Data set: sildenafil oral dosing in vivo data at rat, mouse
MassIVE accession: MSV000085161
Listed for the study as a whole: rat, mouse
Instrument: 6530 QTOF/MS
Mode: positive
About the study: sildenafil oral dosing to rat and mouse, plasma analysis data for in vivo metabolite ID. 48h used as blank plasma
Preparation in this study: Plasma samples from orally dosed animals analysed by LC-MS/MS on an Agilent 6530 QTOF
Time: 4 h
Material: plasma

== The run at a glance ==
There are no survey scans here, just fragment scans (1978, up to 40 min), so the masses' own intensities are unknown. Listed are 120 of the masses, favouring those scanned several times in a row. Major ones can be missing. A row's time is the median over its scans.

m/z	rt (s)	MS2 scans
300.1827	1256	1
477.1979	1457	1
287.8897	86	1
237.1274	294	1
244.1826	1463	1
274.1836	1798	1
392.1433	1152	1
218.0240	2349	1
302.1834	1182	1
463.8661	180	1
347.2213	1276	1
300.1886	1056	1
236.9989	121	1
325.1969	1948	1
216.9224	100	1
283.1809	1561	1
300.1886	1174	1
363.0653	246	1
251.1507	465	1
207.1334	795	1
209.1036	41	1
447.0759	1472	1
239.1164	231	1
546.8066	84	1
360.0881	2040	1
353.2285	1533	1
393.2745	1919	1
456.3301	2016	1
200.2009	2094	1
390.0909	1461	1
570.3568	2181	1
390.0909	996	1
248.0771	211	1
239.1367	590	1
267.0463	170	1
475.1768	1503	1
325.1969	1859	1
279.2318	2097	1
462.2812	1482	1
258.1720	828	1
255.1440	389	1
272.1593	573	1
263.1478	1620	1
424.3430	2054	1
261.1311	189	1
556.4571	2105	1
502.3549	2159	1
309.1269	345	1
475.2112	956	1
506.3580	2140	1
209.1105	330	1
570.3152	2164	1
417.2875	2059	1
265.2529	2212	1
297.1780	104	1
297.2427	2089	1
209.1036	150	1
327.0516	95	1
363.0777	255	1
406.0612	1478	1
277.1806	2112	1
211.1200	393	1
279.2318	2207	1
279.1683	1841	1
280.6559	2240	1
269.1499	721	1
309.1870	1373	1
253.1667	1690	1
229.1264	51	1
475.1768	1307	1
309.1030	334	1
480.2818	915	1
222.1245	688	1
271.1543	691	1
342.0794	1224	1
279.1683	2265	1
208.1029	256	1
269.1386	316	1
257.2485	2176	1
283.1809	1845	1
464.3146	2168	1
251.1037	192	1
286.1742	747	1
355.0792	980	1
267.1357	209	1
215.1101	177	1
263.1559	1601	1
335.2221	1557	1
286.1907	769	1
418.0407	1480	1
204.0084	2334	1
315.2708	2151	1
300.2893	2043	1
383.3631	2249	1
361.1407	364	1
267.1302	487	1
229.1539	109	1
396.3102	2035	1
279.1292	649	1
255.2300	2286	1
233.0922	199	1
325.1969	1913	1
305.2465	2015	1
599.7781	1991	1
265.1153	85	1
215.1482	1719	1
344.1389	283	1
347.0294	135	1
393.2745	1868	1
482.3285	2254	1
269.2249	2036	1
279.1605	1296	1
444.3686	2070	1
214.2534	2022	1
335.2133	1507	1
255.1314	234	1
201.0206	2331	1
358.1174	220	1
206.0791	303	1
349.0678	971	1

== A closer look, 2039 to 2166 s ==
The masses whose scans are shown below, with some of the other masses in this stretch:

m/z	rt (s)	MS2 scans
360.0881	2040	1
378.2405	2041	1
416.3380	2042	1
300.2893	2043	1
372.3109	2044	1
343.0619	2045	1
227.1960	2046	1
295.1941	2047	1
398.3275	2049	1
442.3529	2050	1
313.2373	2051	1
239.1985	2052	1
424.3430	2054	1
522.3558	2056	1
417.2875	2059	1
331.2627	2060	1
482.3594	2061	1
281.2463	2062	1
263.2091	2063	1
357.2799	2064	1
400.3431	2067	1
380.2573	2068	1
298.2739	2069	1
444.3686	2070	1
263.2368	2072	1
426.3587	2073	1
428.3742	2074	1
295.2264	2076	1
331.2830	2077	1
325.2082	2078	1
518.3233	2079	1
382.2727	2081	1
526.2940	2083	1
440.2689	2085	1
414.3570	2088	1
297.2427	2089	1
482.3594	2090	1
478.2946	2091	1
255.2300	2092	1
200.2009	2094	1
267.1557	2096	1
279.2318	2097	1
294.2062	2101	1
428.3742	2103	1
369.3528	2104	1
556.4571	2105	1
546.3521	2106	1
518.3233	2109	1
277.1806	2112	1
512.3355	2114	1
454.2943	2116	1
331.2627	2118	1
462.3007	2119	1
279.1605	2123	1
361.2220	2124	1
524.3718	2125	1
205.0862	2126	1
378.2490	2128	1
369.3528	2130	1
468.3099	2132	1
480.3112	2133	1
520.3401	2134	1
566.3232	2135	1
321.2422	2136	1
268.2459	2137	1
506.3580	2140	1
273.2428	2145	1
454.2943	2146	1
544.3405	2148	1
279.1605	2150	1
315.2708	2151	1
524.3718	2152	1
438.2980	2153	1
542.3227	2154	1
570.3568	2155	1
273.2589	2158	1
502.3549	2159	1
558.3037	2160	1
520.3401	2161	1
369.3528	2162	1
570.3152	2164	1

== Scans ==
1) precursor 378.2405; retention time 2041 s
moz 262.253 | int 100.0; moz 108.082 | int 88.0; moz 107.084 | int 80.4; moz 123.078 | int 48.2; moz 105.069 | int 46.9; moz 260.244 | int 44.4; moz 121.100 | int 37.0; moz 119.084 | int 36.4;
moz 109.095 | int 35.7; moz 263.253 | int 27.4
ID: Ion formula probably C18H37NO5P+. This scan alone may not settle the call.

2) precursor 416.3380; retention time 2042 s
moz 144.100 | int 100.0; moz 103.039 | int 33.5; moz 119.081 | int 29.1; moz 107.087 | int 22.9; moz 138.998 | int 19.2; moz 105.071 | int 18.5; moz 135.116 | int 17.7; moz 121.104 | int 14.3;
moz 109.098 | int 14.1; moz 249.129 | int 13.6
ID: Fragments with one fitting formula: 103.039 C4H7O3+.

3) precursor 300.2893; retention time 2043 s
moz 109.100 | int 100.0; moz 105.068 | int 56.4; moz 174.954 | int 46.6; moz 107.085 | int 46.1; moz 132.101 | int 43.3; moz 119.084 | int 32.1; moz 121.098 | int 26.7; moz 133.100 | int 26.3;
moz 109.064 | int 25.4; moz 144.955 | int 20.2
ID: Ion formula probably C18H38NO2+. This scan alone may not settle the call. Much of the strong signal is not assigned to this ion.

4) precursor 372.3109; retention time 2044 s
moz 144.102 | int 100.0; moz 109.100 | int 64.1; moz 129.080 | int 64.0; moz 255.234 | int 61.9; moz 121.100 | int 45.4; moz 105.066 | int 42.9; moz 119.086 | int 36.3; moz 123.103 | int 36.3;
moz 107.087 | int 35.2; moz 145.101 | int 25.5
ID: Ion formula probably C21H42NO4+.

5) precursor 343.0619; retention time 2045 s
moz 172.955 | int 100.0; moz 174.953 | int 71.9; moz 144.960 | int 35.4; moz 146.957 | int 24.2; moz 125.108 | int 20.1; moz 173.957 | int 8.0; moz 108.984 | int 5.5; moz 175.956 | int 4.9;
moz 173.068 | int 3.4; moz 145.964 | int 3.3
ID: Likely inorganic or metal-containing ion. Confidence 0.80.

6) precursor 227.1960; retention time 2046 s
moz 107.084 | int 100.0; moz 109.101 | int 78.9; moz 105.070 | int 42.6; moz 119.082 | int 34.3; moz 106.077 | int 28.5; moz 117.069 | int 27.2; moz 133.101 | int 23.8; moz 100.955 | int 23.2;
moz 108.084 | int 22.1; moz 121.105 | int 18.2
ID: Not annotated.

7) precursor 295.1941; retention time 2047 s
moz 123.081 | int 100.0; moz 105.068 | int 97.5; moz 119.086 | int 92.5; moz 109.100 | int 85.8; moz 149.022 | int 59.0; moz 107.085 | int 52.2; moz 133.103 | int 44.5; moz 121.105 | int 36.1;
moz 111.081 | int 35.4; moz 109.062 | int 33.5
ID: Fragments with one fitting formula: 119.086 C9H11+.

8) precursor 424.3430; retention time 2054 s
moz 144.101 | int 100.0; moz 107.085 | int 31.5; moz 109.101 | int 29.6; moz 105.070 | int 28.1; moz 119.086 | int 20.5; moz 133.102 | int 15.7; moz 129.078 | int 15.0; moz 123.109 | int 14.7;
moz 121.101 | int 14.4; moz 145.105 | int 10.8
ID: Ion formula C25H46NO4+; adduct and structure open. Confidence 1.00. Likely class: Fatty Acyls.
Peak formulas, by exact mass: 105.070 = C8H9+; 107.085 = C8H11+; 109.101 = C8H13+; 119.086 = C9H11+; 121.101 = C9H13+; 133.102 = C10H13+; 144.101 = C7H14NO2+

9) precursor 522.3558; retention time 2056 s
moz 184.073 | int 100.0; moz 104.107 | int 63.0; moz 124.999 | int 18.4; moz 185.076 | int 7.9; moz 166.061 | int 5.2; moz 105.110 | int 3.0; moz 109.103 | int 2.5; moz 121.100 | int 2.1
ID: Fragments are those of a lysophosphatidylcholine. Mass fits LPC 18:1, C26H52NO7P, as [M+H]+.
Peak formulas, by exact mass: 104.107 = C5H14NO+; 124.999 = C2H6O4P+; 184.073 = C5H15NO4P+

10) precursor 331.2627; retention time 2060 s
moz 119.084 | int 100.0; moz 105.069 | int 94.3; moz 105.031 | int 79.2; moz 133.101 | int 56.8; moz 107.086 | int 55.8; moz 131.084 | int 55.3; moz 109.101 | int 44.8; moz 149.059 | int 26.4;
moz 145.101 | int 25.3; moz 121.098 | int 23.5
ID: Ion formula probably C22H35O2+.

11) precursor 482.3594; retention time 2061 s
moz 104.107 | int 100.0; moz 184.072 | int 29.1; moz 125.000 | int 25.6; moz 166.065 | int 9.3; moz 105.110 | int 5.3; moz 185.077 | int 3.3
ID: [M+H]+ of LPC O-16:0, C24H52NO6P. Confidence 0.90.
Peak formulas, by exact mass: 104.107 = C5H14NO+; 125.000 = C2H6O4P+

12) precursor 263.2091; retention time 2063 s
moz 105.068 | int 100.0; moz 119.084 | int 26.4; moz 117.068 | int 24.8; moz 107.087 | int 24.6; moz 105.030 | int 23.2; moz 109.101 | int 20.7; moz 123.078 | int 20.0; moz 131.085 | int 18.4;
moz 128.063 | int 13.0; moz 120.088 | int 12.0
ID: Fragments with one fitting formula: 109.101 C8H13+.

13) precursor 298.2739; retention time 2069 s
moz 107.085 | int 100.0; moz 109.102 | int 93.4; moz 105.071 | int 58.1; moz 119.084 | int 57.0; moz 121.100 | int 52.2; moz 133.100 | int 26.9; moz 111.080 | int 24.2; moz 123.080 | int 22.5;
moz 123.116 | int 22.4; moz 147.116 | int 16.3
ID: Ion formula probably C18H36NO2+. Confidence 0.51.
Peak formulas, by exact mass: 105.071 = C8H9+; 107.085 = C8H11+; 109.102 = C8H13+ (C10H23NO2 lost); 111.080 = C7H11O+ (C11H25NO lost); 121.100 = C9H13+; 123.116 = C9H15+ (C9H21NO2 lost); 133.100 = C10H13+; 147.116 = C11H15+

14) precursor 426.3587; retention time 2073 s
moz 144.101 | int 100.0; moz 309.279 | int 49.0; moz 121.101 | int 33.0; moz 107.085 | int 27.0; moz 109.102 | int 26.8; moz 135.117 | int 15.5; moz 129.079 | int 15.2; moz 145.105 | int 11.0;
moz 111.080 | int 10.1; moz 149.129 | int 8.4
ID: Ion formula C25H48NO4+; adduct and structure open. Confidence 0.98. Likely class: Fatty Acyls.
Peak formulas, by exact mass: 107.085 = C8H11+; 109.102 = C8H13+; 111.080 = C7H11O+; 121.101 = C9H13+; 135.117 = C10H15+; 144.101 = C7H14NO2+; 309.279 = C20H37O2+ (C5H11NO2 lost)

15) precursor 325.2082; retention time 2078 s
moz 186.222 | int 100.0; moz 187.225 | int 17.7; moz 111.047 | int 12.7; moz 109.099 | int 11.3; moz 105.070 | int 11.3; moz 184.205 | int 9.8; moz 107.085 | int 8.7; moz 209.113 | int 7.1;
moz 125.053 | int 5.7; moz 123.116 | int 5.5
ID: Fragments with one fitting formula: 105.070 C8H9+.

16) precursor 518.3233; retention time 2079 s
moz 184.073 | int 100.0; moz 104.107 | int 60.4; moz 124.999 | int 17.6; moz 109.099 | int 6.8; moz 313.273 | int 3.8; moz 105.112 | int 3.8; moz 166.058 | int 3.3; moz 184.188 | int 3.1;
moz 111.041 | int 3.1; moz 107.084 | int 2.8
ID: Ion C26H49NO7P+, likely [M+H]+ of C26H48NO7P; structure open. Confidence 0.86. Likely class: Glycerophospholipids.
Peak formulas, by exact mass: 104.107 = C5H14NO+; 124.999 = C2H6O4P+; 184.073 = C5H15NO4P+

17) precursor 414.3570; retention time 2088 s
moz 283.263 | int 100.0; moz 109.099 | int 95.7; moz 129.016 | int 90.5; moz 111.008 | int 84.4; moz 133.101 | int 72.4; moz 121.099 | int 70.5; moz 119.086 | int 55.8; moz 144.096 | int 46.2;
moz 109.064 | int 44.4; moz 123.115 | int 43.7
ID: Fragments with one fitting formula: 133.101 C10H13+, 119.086 C9H11+, 111.008 C5H3O3+.

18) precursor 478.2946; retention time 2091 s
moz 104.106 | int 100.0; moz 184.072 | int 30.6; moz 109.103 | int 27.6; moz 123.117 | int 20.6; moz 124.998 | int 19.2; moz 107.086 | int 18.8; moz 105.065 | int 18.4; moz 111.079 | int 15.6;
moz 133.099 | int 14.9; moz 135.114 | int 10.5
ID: Precursor ion composition C23H45NO7P+; no structure assigned.
Peak formulas, by exact mass: 107.086 = C8H11+; 123.117 = C9H15+

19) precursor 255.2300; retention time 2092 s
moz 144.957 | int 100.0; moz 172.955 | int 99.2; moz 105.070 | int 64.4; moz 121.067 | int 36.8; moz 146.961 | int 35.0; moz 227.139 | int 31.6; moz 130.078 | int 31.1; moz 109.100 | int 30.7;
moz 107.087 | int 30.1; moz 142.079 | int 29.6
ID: No annotation.

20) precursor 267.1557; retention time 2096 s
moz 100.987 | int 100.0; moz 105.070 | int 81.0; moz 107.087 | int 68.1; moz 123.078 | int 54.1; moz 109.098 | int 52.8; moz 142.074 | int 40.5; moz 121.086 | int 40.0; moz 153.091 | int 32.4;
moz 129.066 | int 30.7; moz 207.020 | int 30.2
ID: Fragments with one fitting formula: 121.086 C5H13O3+.

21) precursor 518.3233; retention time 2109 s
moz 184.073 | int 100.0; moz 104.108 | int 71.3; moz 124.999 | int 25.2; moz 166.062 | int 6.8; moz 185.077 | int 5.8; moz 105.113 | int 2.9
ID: Level 3: LPC 18:3 | C26H48NO7P | [M+H]+.
Peak formulas, by exact mass: 104.108 = C5H14NO+; 124.999 = C2H6O4P+; 184.073 = C5H15NO4P+

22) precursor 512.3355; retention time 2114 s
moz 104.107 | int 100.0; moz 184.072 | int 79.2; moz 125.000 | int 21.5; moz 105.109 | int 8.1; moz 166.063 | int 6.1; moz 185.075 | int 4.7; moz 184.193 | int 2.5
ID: Tentatively the lipid LPC 16:0;O (C24H50NO8P, [M+H]+). Confidence 0.97.
Peak formulas, by exact mass: 104.107 = C5H14NO+; 125.000 = C2H6O4P+; 166.063 = C5H13NO3P+

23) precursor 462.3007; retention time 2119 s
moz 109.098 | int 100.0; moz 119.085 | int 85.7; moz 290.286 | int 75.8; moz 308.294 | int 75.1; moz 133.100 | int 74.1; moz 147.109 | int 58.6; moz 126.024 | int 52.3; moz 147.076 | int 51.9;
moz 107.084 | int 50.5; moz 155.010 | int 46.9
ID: Fragments with one fitting formula: 147.076 C5H11N2O3+, 119.085 C9H11+.

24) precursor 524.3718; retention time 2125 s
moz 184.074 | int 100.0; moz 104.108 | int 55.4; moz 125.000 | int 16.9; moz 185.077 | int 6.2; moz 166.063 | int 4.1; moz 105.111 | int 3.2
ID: Fragments are those of a lysophosphatidylcholine. Mass fits LPC 18:0, C26H54NO7P, as [M+H]+.
Peak formulas, by exact mass: 104.108 = C5H14NO+; 125.000 = C2H6O4P+; 166.063 = C5H13NO3P+; 184.074 = C5H15NO4P+

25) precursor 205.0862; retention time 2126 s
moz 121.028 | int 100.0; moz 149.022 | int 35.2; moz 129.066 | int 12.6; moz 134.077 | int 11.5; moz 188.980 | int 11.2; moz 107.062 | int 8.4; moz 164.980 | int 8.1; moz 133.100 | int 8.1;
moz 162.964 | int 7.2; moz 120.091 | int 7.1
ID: Ion formula probably C12H13O3+. Confidence 0.64.
Peak formulas, by exact mass: 121.028 = C7H5O2+ (C5H8O lost)

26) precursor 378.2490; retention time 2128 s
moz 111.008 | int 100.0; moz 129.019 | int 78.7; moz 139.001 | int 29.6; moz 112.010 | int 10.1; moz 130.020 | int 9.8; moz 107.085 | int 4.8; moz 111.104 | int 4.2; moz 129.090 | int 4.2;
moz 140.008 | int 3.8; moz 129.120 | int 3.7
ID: Fragments with one fitting formula: 129.019 C5H5O4+, 111.008 C5H3O3+.

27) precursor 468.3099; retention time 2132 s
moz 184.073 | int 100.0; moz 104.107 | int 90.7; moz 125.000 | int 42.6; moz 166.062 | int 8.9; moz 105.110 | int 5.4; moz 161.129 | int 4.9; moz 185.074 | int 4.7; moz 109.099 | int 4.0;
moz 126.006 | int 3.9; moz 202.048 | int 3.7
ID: Fragments are those of a lysophosphatidylcholine. Mass fits LPC 14:0, C22H46NO7P, as [M+H]+.
Peak formulas, by exact mass: 104.107 = C5H14NO+; 125.000 = C2H6O4P+; 166.062 = C5H13NO3P+; 184.073 = C5H15NO4P+

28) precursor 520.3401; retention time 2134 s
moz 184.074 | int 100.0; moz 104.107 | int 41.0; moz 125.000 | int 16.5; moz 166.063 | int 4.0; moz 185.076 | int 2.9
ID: Fragments are those of a lysophosphatidylcholine. Mass fits LPC 18:2, C26H50NO7P, as [M+H]+.
Peak formulas, by exact mass: 104.107 = C5H14NO+; 125.000 = C2H6O4P+; 166.063 = C5H13NO3P+; 184.074 = C5H15NO4P+

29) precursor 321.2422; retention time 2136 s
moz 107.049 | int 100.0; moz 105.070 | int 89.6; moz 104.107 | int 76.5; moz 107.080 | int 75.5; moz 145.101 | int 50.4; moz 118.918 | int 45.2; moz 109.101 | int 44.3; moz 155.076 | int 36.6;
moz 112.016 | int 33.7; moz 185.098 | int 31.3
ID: Ion formula probably C20H33O3+. Much of the strong signal is not assigned to this ion.

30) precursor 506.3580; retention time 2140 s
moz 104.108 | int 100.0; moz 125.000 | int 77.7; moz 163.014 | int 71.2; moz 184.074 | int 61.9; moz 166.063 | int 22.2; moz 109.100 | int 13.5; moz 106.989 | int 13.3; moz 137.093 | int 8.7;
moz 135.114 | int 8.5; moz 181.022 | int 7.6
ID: No confident match or formula.

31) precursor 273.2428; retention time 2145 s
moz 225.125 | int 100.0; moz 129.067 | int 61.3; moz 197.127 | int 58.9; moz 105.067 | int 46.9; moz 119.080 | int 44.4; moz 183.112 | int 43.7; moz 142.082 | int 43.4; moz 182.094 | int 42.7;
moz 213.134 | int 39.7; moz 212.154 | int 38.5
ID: Not annotated.

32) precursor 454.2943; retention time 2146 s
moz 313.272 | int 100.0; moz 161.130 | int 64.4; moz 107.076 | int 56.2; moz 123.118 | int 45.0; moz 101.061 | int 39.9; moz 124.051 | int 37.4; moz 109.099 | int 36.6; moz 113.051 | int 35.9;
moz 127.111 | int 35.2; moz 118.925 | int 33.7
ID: [M+H]+ of LPE 16:0, C21H44NO7P (rule-based lipid annotation).

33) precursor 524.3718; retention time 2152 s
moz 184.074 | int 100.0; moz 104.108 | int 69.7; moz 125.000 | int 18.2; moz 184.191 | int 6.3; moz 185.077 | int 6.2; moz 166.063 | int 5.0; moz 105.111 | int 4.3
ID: LPC 18:0, C26H54NO7P, [M+H]+; lysophosphatidylcholine by its class-specific fragments.
Peak formulas, by exact mass: 104.108 = C5H14NO+; 125.000 = C2H6O4P+; 166.063 = C5H13NO3P+; 184.074 = C5H15NO4P+

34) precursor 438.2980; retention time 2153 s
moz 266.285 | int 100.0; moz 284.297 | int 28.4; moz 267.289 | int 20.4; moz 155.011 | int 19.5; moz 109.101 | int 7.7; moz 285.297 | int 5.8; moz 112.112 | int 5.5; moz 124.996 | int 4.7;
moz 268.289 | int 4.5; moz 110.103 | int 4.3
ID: Ion C21H45NO6P+, likely [M+H]+ of C21H44NO6P; structure open. Confidence 0.94. Likely class: Glycerophospholipids.
Peak formulas, by exact mass: 109.101 = C8H13+; 112.112 = C7H14N+; 155.011 = C3H8O5P+; 266.285 = C18H36N+ (C3H9O6P lost)

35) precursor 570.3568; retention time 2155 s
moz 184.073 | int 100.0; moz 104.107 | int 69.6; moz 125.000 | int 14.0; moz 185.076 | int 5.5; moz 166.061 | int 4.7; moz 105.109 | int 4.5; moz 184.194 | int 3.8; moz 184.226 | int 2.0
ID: LPC 22:5, C30H52NO7P, [M+H]+; lysophosphatidylcholine by its class-specific fragments.
Peak formulas, by exact mass: 104.107 = C5H14NO+; 125.000 = C2H6O4P+; 184.073 = C5H15NO4P+

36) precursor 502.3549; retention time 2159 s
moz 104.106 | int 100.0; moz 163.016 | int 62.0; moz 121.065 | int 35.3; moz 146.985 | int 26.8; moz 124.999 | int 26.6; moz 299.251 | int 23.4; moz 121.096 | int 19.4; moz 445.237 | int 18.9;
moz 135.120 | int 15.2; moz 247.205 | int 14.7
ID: Fragments with one fitting formula: 121.065 C8H9O+.

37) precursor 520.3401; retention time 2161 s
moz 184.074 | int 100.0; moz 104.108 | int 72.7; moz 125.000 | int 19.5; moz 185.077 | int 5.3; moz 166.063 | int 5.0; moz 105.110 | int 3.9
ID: Fragments are those of a lysophosphatidylcholine. Mass fits LPC 18:2, C26H50NO7P, as [M+H]+.
Peak formulas, by exact mass: 104.108 = C5H14NO+; 125.000 = C2H6O4P+; 166.063 = C5H13NO3P+; 184.074 = C5H15NO4P+

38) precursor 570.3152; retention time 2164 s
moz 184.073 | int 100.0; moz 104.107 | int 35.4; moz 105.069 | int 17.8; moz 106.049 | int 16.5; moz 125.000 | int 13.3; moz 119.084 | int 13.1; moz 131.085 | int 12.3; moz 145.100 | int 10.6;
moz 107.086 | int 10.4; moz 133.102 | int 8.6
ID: Fragments with one fitting formula: 133.102 C10H13+, 131.085 C10H11+, 106.049 C3H8NO3+, 104.107 C5H14NO+.

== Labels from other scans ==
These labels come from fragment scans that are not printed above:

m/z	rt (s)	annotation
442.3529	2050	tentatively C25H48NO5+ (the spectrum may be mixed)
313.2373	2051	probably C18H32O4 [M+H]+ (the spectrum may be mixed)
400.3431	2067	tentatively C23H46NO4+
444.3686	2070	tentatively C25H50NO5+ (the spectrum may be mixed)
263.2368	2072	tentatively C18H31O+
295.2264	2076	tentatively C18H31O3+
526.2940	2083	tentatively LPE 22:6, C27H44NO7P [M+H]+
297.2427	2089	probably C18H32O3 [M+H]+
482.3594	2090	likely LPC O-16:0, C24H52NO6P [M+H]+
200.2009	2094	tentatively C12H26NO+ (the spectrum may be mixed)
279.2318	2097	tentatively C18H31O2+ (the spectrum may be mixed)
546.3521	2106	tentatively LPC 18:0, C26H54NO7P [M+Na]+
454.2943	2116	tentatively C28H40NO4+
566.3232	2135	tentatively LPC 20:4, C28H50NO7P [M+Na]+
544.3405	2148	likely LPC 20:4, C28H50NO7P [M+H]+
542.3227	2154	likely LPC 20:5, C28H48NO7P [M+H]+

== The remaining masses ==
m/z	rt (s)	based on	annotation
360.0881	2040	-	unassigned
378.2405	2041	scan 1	tentatively C18H37NO5P+
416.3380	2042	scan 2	unassigned
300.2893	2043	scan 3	tentatively C18H38NO2+ (the spectrum may be mixed)
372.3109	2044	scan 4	tentatively C21H42NO4+
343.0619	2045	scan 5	probably an inorganic or metal-containing ion
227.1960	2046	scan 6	unassigned
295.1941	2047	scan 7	unassigned
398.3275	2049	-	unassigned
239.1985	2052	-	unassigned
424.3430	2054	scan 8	C25H46NO4+
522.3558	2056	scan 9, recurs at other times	LPC 18:1, C26H52NO7P [M+H]+ (perhaps background, or a peak's tail)
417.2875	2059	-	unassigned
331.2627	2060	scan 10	tentatively C22H35O2+
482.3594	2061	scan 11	LPC O-16:0, C24H52NO6P [M+H]+
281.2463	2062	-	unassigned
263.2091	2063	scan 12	unassigned
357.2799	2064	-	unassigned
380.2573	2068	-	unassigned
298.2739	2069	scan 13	tentatively C18H36NO2+
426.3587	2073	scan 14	C25H48NO4+
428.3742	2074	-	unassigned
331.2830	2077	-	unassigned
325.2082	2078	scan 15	unassigned
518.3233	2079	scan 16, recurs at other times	probably C26H48NO7P [M+H]+ (perhaps background, or a peak's tail)
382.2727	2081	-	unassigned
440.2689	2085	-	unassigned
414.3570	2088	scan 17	unassigned
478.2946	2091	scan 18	C23H45NO7P+
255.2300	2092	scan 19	unassigned
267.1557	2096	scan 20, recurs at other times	unassigned (perhaps background, or a peak's tail)
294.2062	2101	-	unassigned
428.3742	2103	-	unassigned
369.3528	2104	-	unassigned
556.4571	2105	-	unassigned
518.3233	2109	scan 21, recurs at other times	LPC 18:3, C26H48NO7P [M+H]+ (perhaps background, or a peak's tail)
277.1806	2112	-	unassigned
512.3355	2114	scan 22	tentatively LPC 16:0;O, C24H50NO8P [M+H]+
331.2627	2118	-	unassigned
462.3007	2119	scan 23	unassigned
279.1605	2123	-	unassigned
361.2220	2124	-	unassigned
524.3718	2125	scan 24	LPC 18:0, C26H54NO7P [M+H]+
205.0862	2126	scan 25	tentatively C12H13O3+
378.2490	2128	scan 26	unassigned
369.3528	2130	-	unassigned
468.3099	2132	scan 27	LPC 14:0, C22H46NO7P [M+H]+
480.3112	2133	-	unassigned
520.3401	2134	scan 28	LPC 18:2, C26H50NO7P [M+H]+
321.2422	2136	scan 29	tentatively C20H33O3+ (the spectrum may be mixed)
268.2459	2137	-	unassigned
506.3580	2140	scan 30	unassigned
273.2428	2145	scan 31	unassigned
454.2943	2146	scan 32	LPE 16:0, C21H44NO7P [M+H]+
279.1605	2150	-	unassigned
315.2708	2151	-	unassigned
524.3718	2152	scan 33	LPC 18:0, C26H54NO7P [M+H]+
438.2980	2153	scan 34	probably C21H44NO6P [M+H]+
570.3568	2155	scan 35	LPC 22:5, C30H52NO7P [M+H]+
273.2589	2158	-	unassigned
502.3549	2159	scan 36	unassigned
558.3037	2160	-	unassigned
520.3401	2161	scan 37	LPC 18:2, C26H50NO7P [M+H]+
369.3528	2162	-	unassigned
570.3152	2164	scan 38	unassigned